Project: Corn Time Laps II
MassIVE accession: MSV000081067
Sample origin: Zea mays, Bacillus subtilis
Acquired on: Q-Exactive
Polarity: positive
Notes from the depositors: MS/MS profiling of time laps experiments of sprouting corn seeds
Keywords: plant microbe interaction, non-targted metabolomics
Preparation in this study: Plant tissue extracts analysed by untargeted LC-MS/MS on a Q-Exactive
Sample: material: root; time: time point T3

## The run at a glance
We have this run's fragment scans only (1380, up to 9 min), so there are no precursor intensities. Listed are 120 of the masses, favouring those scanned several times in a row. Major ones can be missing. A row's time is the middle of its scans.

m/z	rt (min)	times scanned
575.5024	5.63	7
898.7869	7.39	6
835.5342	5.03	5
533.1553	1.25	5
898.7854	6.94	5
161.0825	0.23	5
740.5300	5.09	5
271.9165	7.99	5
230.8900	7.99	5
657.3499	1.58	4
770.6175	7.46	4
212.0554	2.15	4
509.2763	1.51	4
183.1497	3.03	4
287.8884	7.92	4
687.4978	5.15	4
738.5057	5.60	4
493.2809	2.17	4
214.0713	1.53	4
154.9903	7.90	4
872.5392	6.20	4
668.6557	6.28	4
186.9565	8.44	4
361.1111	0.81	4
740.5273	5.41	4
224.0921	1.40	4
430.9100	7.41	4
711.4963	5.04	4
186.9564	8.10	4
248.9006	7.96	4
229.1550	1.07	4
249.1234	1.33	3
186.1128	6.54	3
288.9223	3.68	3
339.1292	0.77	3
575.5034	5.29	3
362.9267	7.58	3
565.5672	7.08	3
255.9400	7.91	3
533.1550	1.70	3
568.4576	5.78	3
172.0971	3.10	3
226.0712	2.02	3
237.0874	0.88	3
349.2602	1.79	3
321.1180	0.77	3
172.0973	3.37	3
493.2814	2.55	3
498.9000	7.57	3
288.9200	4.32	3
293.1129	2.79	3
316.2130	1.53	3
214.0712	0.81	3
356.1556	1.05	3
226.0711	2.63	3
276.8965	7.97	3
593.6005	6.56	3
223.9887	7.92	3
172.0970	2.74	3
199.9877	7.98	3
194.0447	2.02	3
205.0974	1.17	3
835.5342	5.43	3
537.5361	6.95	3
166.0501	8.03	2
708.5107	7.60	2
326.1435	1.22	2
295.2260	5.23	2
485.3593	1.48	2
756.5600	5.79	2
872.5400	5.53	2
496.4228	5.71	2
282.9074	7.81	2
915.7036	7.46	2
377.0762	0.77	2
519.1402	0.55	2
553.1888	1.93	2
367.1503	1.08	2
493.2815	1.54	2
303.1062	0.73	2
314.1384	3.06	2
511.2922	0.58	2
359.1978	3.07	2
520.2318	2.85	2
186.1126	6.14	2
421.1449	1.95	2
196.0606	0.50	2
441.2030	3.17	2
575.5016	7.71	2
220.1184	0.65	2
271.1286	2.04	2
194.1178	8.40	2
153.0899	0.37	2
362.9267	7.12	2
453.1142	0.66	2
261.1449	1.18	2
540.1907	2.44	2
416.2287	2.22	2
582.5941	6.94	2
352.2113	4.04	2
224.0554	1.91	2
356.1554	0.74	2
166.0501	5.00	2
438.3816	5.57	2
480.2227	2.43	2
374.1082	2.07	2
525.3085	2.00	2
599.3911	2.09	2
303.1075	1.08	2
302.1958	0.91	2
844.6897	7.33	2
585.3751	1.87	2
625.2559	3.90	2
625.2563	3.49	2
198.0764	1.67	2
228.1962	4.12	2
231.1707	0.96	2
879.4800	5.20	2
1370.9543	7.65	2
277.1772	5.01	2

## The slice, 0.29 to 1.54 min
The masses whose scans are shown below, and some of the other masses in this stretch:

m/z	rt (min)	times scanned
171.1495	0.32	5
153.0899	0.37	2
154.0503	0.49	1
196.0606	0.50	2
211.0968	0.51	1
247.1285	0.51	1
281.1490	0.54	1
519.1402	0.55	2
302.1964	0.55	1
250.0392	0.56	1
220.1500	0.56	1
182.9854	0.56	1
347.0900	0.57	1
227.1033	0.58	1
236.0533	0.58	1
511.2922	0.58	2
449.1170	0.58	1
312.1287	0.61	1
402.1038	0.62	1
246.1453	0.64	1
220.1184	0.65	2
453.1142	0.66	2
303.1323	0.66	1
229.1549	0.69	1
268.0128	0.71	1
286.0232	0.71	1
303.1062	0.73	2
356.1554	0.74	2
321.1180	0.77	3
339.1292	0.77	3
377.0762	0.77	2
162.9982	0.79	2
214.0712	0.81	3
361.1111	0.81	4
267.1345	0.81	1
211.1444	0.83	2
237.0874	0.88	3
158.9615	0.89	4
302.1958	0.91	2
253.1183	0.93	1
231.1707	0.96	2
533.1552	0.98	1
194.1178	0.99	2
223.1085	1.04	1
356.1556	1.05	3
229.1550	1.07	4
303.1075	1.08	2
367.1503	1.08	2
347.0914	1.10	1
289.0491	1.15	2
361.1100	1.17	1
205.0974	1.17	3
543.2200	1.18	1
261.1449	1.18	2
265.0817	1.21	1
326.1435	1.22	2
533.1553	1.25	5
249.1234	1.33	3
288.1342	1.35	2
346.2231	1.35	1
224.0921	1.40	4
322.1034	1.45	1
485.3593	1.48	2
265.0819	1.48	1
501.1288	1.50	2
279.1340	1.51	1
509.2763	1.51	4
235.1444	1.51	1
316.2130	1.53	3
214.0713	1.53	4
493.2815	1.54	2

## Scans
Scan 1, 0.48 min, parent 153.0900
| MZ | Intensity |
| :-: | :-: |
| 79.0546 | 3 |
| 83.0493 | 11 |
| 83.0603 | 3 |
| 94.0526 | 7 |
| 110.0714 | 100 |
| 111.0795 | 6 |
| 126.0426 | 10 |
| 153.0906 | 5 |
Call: Likely formula C9H12O2 ([M+H]+, ion C9H13O2+).

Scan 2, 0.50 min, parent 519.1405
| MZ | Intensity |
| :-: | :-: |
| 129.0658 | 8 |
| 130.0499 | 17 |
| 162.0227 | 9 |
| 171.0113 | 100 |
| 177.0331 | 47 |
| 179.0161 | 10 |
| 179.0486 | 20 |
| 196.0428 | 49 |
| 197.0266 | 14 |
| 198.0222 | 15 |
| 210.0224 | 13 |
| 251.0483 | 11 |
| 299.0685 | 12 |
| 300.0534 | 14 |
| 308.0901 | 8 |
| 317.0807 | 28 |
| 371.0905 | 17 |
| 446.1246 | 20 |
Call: Likely formula C19H26N4O11S ([M+H]+, ion C19H27N4O11S+).
Fragment ions:
- 129.0658: C5H9N2O2+
- 130.0499: C5H8NO3+
- 162.0227: C5H8NO3S+
- 171.0113: C7H7O3S+
- 179.0161: C9H7O2S+
- 196.0428: C9H10NO2S+
- 197.0266: C9H9O3S+
- 198.0222: C8H8NO3S+
- 210.0224: C9H8NO3S+
- 299.0685: C12H15N2O5S+
- 300.0534: C12H14NO6S+
- 317.0807: C12H17N2O6S+
- 371.0905: C15H19N2O7S+

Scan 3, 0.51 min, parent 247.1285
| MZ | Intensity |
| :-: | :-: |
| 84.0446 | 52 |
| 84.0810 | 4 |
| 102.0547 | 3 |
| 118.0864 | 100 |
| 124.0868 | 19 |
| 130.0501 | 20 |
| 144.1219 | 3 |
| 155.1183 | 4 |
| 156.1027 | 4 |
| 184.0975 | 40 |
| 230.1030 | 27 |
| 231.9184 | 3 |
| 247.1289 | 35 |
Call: Likely gamma-glutamylvaline, CC(C)C(NC(=O)CCC(N)C(=O)O)C(=O)O (C10H18N2O5, [M+H]+). Class: Carboxylic acids and derivatives.
Possible structures for C10H18N2O5 [M+H]+ (probability):
- gamma-glutamylvaline, CC(C)C(NC(=O)CCC(N)C(=O)O)C(=O)O, p=0.71
- 2-amino-5-[[(1S)-1-carboxybutyl]amino]-5-oxopentanoic acid, CCCC(NC(=O)CCC(N)C(=O)O)C(=O)O, p=0.08
- something else, p=0.21
Fragment ions:
- 84.0446: C4H6NO+
- 118.0864: C5H12NO2+ (*NC(C(=O)O)C(C)C)
- 130.0501: C5H8NO3+ (*C(=O)CCC(N)C(=O)O)
- 184.0975: C9H14NO3+ loss of CH5NO2
- 230.1030: C10H16NO5+ loss of NH3
- 247.1289: precursor

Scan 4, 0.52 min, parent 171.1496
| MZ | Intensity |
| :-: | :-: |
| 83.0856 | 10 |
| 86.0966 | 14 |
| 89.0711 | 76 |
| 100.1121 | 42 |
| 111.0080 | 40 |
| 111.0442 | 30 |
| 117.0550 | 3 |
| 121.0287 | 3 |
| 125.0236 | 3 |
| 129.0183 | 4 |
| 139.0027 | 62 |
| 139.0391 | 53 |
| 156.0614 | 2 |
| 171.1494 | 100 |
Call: Likely formula C9H18N2O ([M+H]+, ion C9H19N2O+).

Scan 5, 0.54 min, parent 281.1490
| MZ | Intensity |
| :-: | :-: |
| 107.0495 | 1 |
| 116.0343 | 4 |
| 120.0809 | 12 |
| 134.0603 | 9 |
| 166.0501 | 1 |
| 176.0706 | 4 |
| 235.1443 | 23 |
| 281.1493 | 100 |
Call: Likely formula C14H20N2O4 ([M+H]+, ion C14H21N2O4+).
Fragment ions:
- 107.0495: C7H7O+
- 116.0343: C4H6NO3+
- 120.0809: C8H10N+
- 134.0603: C8H8NO+
- 166.0501: C8H8NO3+
- 176.0706: C10H10NO2+
- 235.1443: C13H19N2O2+ loss of CH2O2
- 281.1493: precursor

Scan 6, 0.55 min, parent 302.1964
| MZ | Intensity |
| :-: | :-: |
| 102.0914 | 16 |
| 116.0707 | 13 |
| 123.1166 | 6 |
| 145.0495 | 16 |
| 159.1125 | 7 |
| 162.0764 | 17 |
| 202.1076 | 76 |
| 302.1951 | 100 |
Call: Likely CC1(C)CC(O)CC(C)(C)N1CCOC(=O)CCC(=O)O (C15H27NO5, [M+H]+).
Possible structures for C15H27NO5 [M+H]+ (probability):
- CC1(C)CC(O)CC(C)(C)N1CCOC(=O)CCC(=O)O, p=0.72
- something else, p=0.28
Fragment ions:
- 102.0914: C5H12NO+
- 116.0707: C5H10NO2+
- 123.1166: C9H15+
- 145.0495: C6H9O4+ (*CCOC(=O)CCC(=O)O)
- 162.0764: C6H12NO4+
- 202.1076: C9H16NO4+
- 302.1951: precursor

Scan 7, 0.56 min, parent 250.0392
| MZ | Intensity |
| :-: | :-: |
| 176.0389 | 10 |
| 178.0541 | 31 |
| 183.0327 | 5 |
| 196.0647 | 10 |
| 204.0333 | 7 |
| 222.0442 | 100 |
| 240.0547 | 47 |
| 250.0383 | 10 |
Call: Probably not a sample metabolite as such: calcium adduct ion, CaC10H12NO4+.

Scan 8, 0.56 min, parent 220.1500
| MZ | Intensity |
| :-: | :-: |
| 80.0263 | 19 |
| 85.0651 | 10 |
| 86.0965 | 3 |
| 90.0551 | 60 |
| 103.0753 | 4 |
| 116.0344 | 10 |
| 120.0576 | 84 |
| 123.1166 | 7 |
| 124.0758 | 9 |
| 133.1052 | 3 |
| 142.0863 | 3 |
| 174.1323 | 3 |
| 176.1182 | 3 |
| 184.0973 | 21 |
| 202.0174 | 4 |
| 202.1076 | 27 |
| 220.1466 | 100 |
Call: Fragments with one fitting formula: 85.0651 C5H9O+. No confident formula. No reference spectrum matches.

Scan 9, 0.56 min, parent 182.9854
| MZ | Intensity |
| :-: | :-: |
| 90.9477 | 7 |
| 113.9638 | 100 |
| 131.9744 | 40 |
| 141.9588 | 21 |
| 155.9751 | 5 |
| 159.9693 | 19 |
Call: Reads as inorganic or metal-containing ion.

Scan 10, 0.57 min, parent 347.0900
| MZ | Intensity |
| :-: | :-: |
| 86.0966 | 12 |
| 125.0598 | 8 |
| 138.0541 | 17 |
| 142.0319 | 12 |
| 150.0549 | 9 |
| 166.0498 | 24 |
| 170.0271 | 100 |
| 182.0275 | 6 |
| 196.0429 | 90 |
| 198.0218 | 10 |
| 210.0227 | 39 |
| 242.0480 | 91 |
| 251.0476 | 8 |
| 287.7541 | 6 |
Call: Likely formula C13H18N2O7S ([M+H]+, ion C13H19N2O7S+).
Fragment ions:
- 86.0966: C5H12N+
- 125.0598: C7H9O2+
- 138.0541: C7H8NO2+
- 142.0319: C6H8NOS+
- 150.0549: C8H8NO2+
- 166.0498: C8H8NO3+
- 170.0271: C7H8NO2S+
- 182.0275: C8H8NO2S+
- 196.0429: C9H10NO2S+
- 198.0218: C8H8NO3S+
- 210.0227: C9H8NO3S+
- 242.0480: C10H12NO4S+
- 251.0476: C11H11N2O3S+

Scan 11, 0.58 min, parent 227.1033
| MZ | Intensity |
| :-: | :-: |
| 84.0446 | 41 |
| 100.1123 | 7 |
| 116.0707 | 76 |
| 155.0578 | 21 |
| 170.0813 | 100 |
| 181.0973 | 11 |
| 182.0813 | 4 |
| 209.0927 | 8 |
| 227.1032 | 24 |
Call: Likely formula C10H14N2O4 ([M+H]+, ion C10H15N2O4+). This scan alone may not settle the call.
Fragment ions:
- 84.0446: C4H6NO+
- 116.0707: C5H10NO2+
- 155.0578: C7H9NO3+•
- 170.0813: C8H12NO3+ loss of C2H3NO
- 181.0973: C9H13N2O2+ loss of CH2O2
- 209.0927: C10H13N2O3+ loss of H2O
- 227.1032: precursor

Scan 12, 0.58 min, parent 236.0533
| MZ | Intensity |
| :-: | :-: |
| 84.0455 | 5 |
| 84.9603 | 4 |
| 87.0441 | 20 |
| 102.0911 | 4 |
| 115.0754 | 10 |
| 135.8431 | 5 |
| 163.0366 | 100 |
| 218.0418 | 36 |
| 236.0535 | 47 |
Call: Likely formula C9H11NO5 ([M+Na]+, ion C9H11NNaO5+). Another ion of the same compound would help confirm this.
Fragment ions:
- 87.0441: C4H7O2+
- 115.0754: C6H11O2+
- 163.0366: C7H8NaO3+ loss of C2H3NO2
- 218.0418: C9H9NNaO4+ loss of H2O
- 236.0535: precursor

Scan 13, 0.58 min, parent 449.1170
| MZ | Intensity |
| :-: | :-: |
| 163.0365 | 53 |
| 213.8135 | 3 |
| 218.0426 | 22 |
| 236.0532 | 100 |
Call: Appears at about the same time as scan 12, and together they fit one molecule, C9H11NO5, as [M+Na]+ there and [2M+Na]+ here. Without that clue: Ranked ion formulas (unconfirmed): C18H22N2NaO10+, score 0.16. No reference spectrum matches.

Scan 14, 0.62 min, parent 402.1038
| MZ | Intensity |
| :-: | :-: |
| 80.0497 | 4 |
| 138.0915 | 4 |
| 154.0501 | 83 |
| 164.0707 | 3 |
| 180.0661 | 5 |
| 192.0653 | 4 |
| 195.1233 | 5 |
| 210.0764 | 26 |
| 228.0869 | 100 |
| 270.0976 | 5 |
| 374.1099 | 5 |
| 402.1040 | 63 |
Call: Ranked ion formulas (unconfirmed): C16H20NO11+, score 0.79; C17H24NO6S2+, score 0.20. Assuming C16H20NO11+: fragment formulas: 374.1099 C15H20NO10+, 270.0976 C12H16NO6+, 228.0869 C10H14NO5+, 210.0764 C10H12NO4+, 180.0661 C9H10NO3+, 154.0501 C7H8NO3+. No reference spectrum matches.

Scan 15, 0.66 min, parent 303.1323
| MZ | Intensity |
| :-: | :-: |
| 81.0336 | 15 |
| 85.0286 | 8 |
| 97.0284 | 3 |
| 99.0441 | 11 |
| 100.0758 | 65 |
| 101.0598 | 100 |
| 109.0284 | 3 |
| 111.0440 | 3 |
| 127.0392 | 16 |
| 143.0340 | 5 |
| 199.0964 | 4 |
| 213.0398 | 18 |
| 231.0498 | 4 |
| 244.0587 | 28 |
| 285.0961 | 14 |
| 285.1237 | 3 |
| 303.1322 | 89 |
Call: Tentative composition C14H20N2NaO4+. This scan alone may not settle the call.
Fragment ions:
- 81.0336: C5H5O+
- 85.0286: C4H5O2+
- 99.0441: C5H7O2+
- 100.0758: C5H10NO+
- 101.0598: C5H9O2+
- 127.0392: C6H7O3+
- 143.0340: C6H7O4+
- 199.0964: C10H15O4+
- 244.0587: C11H11NNaO4+ loss of C3H9N
- 303.1322: precursor

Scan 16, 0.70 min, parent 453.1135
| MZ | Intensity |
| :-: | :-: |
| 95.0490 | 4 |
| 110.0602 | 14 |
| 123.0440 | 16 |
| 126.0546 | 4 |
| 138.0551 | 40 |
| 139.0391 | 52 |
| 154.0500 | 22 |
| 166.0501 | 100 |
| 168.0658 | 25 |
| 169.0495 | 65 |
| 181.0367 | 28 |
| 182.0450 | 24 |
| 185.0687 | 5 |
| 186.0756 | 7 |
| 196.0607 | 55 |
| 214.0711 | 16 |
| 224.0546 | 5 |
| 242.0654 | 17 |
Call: Ranked ion formulas (unconfirmed): C19H21N2O11+, score 0.72. If right, neutral C19H20N2O11, [M+H]+. Assuming C19H21N2O11+: peaks explained: 242.0654 C10H12NO6+, 224.0546 C10H10NO5+, 214.0711 C9H12NO5+, 196.0607 C9H10NO4+, 186.0756 C8H12NO4+, 182.0450 C8H8NO4+, 169.0495 C8H9O4+, 168.0658 C8H10NO3+, 166.0501 C8H8NO3+, 154.0500 C7H8NO3+, 139.0391 C7H7O3+, 138.0551 C7H8NO2+, 126.0546 C6H8NO2+, 123.0440 C7H7O2+, 110.0602 C6H8NO+, 95.0490 C6H7O+. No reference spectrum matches.

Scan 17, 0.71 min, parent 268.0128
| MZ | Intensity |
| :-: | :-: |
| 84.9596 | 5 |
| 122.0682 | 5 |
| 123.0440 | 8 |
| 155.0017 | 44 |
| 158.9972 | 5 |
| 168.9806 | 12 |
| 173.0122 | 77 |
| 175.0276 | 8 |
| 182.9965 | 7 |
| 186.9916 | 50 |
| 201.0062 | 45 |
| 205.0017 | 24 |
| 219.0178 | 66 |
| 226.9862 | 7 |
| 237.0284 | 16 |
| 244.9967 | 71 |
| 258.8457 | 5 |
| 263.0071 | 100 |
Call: Reads as metal adduct ion. This scan alone may not settle the call.

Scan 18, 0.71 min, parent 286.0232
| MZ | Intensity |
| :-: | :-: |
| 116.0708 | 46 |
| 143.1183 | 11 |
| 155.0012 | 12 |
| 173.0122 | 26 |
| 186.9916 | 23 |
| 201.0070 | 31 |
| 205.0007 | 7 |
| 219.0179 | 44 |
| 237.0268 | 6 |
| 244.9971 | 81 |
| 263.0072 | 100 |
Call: Fragments with one fitting formula: 116.0708 C5H10NO2+. No confident formula. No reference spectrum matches.

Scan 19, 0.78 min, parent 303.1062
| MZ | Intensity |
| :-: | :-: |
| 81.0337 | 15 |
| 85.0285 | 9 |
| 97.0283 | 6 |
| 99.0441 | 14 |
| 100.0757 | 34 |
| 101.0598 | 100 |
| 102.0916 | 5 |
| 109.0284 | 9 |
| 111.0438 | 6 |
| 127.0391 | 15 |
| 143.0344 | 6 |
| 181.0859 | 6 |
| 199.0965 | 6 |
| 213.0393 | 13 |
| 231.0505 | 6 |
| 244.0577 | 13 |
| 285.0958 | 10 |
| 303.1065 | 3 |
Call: Tentative composition C13H19O8+. Another ion of the same compound would help confirm this.
Fragment ions:
- 81.0337: C5H5O+
- 85.0285: C4H5O2+
- 97.0283: C5H5O2+
- 99.0441: C5H7O2+
- 101.0598: C5H9O2+
- 109.0284: C6H5O2+
- 111.0438: C6H7O2+
- 127.0391: C6H7O3+
- 143.0344: C6H7O4+
- 181.0859: C10H13O3+
- 199.0965: C10H15O4+
- 213.0393: C9H9O6+ loss of C4H10O2
- 231.0505: C9H11O7+ loss of C4H8O
- 244.0577: C10H12O7+•
- 303.1065: precursor

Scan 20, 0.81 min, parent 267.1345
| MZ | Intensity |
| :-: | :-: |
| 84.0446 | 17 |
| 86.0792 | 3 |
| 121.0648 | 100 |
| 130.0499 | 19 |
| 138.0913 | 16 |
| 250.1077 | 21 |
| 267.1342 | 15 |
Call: Likely gamma-glutamyltyramine, NC(CCC(=O)NCCc1ccc(O)cc1)C(=O)O (C13H18N2O4, [M+H]+). Class: Carboxylic acids and derivatives.
Possible structures for C13H18N2O4 [M+H]+ (probability):
- gamma-glutamyltyramine, NC(CCC(=O)NCCc1ccc(O)cc1)C(=O)O, p=0.72
- NC(=O)CCC(NCCc1ccc(O)cc1)C(=O)O, p=0.03
- something else, p=0.25
Fragment ions:
- 84.0446: C4H6NO+
- 121.0648: C8H9O+ (*CCc1ccc(O)cc1)
- 130.0499: C5H8NO3+ (*C(=O)CCC(N)C(=O)O)
- 138.0913: C8H12NO+ (*NCCc1ccc(O)cc1)
- 250.1077: C13H16NO4+ loss of NH3
- 267.1342: precursor

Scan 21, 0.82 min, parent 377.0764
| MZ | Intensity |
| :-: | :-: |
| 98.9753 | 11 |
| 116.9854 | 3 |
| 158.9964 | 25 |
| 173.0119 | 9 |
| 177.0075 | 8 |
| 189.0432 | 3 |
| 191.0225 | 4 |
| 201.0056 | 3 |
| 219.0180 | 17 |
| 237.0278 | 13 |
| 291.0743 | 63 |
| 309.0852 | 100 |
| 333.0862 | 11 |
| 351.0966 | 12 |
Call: Neutral losses: CO2 to 333.0862. Ranked ion formulas (unconfirmed): C12H17N4O8S+, score 0.45. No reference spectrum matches.

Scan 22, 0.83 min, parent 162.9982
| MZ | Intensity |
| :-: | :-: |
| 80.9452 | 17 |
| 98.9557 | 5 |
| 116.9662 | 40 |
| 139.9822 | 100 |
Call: Reads as inorganic or metal-containing ion.

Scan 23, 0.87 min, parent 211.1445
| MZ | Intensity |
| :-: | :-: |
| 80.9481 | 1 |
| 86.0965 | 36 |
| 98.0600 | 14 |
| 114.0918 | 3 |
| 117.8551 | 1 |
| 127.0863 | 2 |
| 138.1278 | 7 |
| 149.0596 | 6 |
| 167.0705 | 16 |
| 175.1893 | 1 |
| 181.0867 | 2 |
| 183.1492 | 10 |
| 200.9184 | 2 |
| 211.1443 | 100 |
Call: [M+H]+ of C11H18N2O2; a weak lead is Cyclo(proline-leucine), CC(C)CC1NC(=O)C2CCCN2C1=O or something close to it. Class: Carboxylic acids and derivatives.
Fragment ions:
- 86.0965: C5H12N+
- 98.0600: C5H8NO+
- 114.0918: C6H12NO+ loss of C5H7NO
- 127.0863: C6H11N2O+ loss of C5H8O
- 138.1278: C9H16N+ loss of C2H3NO2
- 183.1492: C10H19N2O+ loss of CO
- 211.1443: precursor

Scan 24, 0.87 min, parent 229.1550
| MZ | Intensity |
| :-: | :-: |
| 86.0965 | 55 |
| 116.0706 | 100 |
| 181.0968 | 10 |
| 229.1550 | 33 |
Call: [M+H]+ of C11H20N2O3; a weak lead is H-Ile-Pro-OH, CCC(C)C(N)C(=O)N1CCCC1C(=O)O or something close to it. Class: Carboxylic acids and derivatives.
Possible structures for C11H20N2O3 [M+H]+ (probability):
- H-Ile-Pro-OH, CCC(C)C(N)C(=O)N1CCCC1C(=O)O, p=0.23
- Leucylproline, CC(C)CC(N)C(=O)N1CCCC1C(=O)O, p=0.15
- something else, p=0.62
Fragment ions:
- 86.0965: C5H12N+
- 116.0706: C5H10NO2+
- 181.0968: C9H13N2O2+
- 229.1550: precursor

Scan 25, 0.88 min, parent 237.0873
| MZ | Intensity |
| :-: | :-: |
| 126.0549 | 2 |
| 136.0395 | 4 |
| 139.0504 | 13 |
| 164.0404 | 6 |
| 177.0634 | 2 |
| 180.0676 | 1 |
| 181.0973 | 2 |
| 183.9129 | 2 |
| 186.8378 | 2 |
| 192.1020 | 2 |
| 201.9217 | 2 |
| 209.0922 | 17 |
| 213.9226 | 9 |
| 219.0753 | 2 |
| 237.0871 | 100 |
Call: The ion is C11H13N2O4+. This scan alone may not settle the call.
Fragment ions:
- 126.0549: C6H8NO2+
- 136.0395: C7H6NO2+
- 139.0504: C6H7N2O2+ loss of C5H6O2
- 181.0973: C9H13N2O2+ loss of C2O2
- 209.0922: C10H13N2O3+ loss of CO
- 237.0871: precursor

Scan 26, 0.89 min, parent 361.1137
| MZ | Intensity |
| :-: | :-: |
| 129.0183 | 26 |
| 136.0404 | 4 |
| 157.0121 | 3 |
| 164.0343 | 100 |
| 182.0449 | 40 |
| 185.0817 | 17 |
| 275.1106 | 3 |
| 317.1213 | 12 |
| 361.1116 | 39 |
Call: Neutral losses: C6H8O6 to 185.0817. Fragments with one fitting formula: 129.0183 C5H5O4+. No confident formula. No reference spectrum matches.

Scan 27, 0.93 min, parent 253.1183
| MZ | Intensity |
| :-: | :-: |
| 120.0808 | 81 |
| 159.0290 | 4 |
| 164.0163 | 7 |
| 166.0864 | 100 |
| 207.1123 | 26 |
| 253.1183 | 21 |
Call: [M+H]+ of C12H16N2O4; probably Ser-phe, NC(CO)C(=O)NC(Cc1ccccc1)C(=O)O or a near isomer. Class: Carboxylic acids and derivatives.
Possible structures for C12H16N2O4 [M+H]+ (probability):
- Ser-phe, NC(CO)C(=O)NC(Cc1ccccc1)C(=O)O, p=0.38
- something else, p=0.62
Fragment ions:
- 120.0808: C8H10N+
- 166.0864: C9H12NO2+ loss of C3H5NO2
- 207.1123: C11H15N2O2+ loss of CH2O2
- 253.1183: precursor

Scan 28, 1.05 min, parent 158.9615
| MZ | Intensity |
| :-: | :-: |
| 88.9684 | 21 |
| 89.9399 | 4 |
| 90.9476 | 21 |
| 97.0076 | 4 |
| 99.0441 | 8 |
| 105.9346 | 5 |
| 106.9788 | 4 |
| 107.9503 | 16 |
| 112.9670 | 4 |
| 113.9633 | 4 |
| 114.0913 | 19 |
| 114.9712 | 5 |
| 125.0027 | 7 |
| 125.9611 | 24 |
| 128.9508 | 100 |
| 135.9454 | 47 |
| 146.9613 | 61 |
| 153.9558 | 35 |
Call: Reads as salt cluster ion.

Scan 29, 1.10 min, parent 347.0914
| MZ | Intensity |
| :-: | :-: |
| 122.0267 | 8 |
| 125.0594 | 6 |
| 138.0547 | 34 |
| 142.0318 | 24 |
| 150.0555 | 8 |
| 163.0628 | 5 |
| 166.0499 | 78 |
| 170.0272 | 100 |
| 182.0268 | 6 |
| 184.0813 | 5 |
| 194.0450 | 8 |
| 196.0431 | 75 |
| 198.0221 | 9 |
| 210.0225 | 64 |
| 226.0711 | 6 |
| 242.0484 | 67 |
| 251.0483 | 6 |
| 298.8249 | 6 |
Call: Likely formula C13H18N2O7S ([M+H]+, ion C13H19N2O7S+).
Fragment ions:
- 122.0267: C3H8NO2S+
- 125.0594: C7H9O2+
- 138.0547: C7H8NO2+
- 142.0318: C6H8NOS+
- 150.0555: C8H8NO2+
- 166.0499: C8H8NO3+
- 170.0272: C7H8NO2S+
- 182.0268: C8H8NO2S+
- 184.0813: C5H14NO6+
- 194.0450: C9H8NO4+
- 196.0431: C9H10NO2S+
- 198.0221: C8H8NO3S+
- 210.0225: C9H8NO3S+
- 226.0711: C10H12NO5+
- 242.0484: C10H12NO4S+
- 251.0483: C11H11N2O3S+

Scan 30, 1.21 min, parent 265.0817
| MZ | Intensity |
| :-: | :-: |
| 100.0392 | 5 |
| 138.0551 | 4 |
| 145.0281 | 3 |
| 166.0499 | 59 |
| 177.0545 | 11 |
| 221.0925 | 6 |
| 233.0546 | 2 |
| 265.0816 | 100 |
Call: Tentative composition C12H13N2O5+. This scan alone may not settle the call.
Fragment ions:
- 100.0392: C4H6NO2+
- 138.0551: C7H8NO2+
- 145.0281: C9H5O2+
- 166.0499: C8H8NO3+ loss of C4H5NO2
- 177.0545: C10H9O3+ loss of C2H4N2O2
- 221.0925: C11H13N2O3+ loss of CO2
- 265.0816: precursor

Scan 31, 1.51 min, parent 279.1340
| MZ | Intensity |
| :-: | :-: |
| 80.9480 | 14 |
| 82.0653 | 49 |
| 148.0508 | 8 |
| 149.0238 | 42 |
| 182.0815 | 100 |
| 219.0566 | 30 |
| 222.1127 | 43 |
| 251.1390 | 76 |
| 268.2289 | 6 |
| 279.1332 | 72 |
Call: Tentative composition C14H19N2O4+. May be an in-source fragment.
Fragment ions:
- 82.0653: C5H8N+
- 149.0238: C8H5O3+
- 182.0815: C9H12NO3+ loss of C5H7NO
- 222.1127: C12H16NO3+ loss of C2H3NO
- 251.1390: C13H19N2O3+ loss of CO
- 279.1332: precursor

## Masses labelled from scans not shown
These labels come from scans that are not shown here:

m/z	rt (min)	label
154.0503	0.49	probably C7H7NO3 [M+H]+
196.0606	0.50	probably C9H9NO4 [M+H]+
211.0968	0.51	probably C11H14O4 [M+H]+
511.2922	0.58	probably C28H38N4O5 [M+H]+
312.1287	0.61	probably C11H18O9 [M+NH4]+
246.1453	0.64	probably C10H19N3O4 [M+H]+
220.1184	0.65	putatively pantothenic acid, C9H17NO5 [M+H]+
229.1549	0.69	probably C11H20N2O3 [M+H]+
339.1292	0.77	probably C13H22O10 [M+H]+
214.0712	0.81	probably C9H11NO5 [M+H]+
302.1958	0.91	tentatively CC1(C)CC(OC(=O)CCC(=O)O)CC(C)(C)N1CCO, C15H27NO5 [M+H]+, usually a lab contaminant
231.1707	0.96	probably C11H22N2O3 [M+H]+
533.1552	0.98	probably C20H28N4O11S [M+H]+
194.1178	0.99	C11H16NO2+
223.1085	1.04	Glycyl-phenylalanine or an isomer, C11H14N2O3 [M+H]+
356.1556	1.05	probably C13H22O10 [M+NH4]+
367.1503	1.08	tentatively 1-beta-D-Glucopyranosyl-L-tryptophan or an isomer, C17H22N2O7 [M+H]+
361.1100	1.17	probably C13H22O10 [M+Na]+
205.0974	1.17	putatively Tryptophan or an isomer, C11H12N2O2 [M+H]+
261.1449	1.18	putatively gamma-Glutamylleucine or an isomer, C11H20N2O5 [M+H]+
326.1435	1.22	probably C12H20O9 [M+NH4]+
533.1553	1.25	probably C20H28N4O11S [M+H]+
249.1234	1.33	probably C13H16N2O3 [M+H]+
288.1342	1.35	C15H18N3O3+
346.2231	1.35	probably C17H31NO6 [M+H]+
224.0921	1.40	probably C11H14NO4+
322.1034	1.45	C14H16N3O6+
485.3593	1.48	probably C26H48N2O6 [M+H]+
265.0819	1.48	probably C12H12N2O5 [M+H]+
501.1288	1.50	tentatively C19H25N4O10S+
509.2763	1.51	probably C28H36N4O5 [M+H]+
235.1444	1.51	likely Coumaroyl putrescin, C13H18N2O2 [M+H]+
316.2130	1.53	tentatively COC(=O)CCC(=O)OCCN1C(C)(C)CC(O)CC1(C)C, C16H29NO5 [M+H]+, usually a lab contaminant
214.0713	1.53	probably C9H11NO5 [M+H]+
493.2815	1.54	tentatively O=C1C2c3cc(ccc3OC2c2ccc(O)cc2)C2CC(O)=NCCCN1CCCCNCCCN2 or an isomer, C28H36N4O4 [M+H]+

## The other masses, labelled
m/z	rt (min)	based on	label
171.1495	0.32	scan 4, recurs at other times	probably C9H18N2O [M+H]+ (perhaps background, or a peak's tail)
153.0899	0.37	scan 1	probably C9H12O2 [M+H]+
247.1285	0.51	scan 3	likely gamma-glutamylvaline, C10H18N2O5 [M+H]+
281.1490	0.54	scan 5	probably C14H20N2O4 [M+H]+
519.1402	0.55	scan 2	probably C19H26N4O11S [M+H]+
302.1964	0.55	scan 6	likely CC1(C)CC(O)CC(C)(C)N1CCOC(=O)CCC(=O)O, C15H27NO5 [M+H]+, usually a lab contaminant
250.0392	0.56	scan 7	probably a calcium adduct ion
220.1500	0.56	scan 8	unknown
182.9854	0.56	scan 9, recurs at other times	probably an inorganic or metal-containing ion (perhaps background, or a peak's tail)
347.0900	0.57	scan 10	probably C13H18N2O7S [M+H]+
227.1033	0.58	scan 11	probably C10H14N2O4 [M+H]+
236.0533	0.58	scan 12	probably C9H11NO5 [M+Na]+
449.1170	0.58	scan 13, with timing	probably [2M+Na]+ of the molecule that gives 236.0533 (C9H11NO5)
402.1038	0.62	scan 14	unknown
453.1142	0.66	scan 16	unknown
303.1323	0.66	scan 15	tentatively C14H20N2NaO4+
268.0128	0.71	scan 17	probably a metal adduct ion
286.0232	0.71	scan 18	unknown
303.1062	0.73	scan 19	tentatively C13H19O8+
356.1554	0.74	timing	probably [M+NH4]+ of the molecule that gives 339.1292 (C13H22O10)
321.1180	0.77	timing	probably [M+H-H2O]+ of the molecule that gives 339.1292 (C13H22O10)
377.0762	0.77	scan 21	unknown
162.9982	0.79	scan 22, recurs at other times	probably an inorganic or metal-containing ion (perhaps background, or a peak's tail)
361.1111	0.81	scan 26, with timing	probably [M+Na]+ of the molecule that gives 339.1292 (C13H22O10)
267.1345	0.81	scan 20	likely gamma-glutamyltyramine, C13H18N2O4 [M+H]+
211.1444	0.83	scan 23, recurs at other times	tentatively Cyclo(proline-leucine) or an isomer, C11H18N2O2 [M+H]+ (perhaps background, or a peak's tail)
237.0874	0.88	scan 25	probably C11H13N2O4+
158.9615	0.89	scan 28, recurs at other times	probably a salt cluster ion (perhaps background, or a peak's tail)
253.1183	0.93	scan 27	likely Ser-phe or an isomer, C12H16N2O4 [M+H]+
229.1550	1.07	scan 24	tentatively H-Ile-Pro-OH or an isomer, C11H20N2O3 [M+H]+
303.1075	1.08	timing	probably [M+H-2H2O]+ of the molecule that gives 356.1556 (C13H22O10)
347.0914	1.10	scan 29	probably C13H18N2O7S [M+H]+
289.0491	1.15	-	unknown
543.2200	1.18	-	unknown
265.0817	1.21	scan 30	tentatively C12H13N2O5+
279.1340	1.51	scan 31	tentatively C14H19N2O4+

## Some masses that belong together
- At 0.58 min, 2 masses probably come from one molecule, C9H11NO5: 236.0533 [M+Na]+ and 449.1170 [2M+Na]+.
- At 0.77 min, 4 masses probably come from one molecule, C13H22O10: 339.1292 [M+H]+, 361.1111 [M+Na]+, 356.1554 [M+NH4]+ and 321.1180 [M+H-H2O]+.
- At 1.05 min, 2 masses probably come from one molecule, C13H22O10: 356.1556 [M+NH4]+ and 303.1075 [M+H-2H2O]+.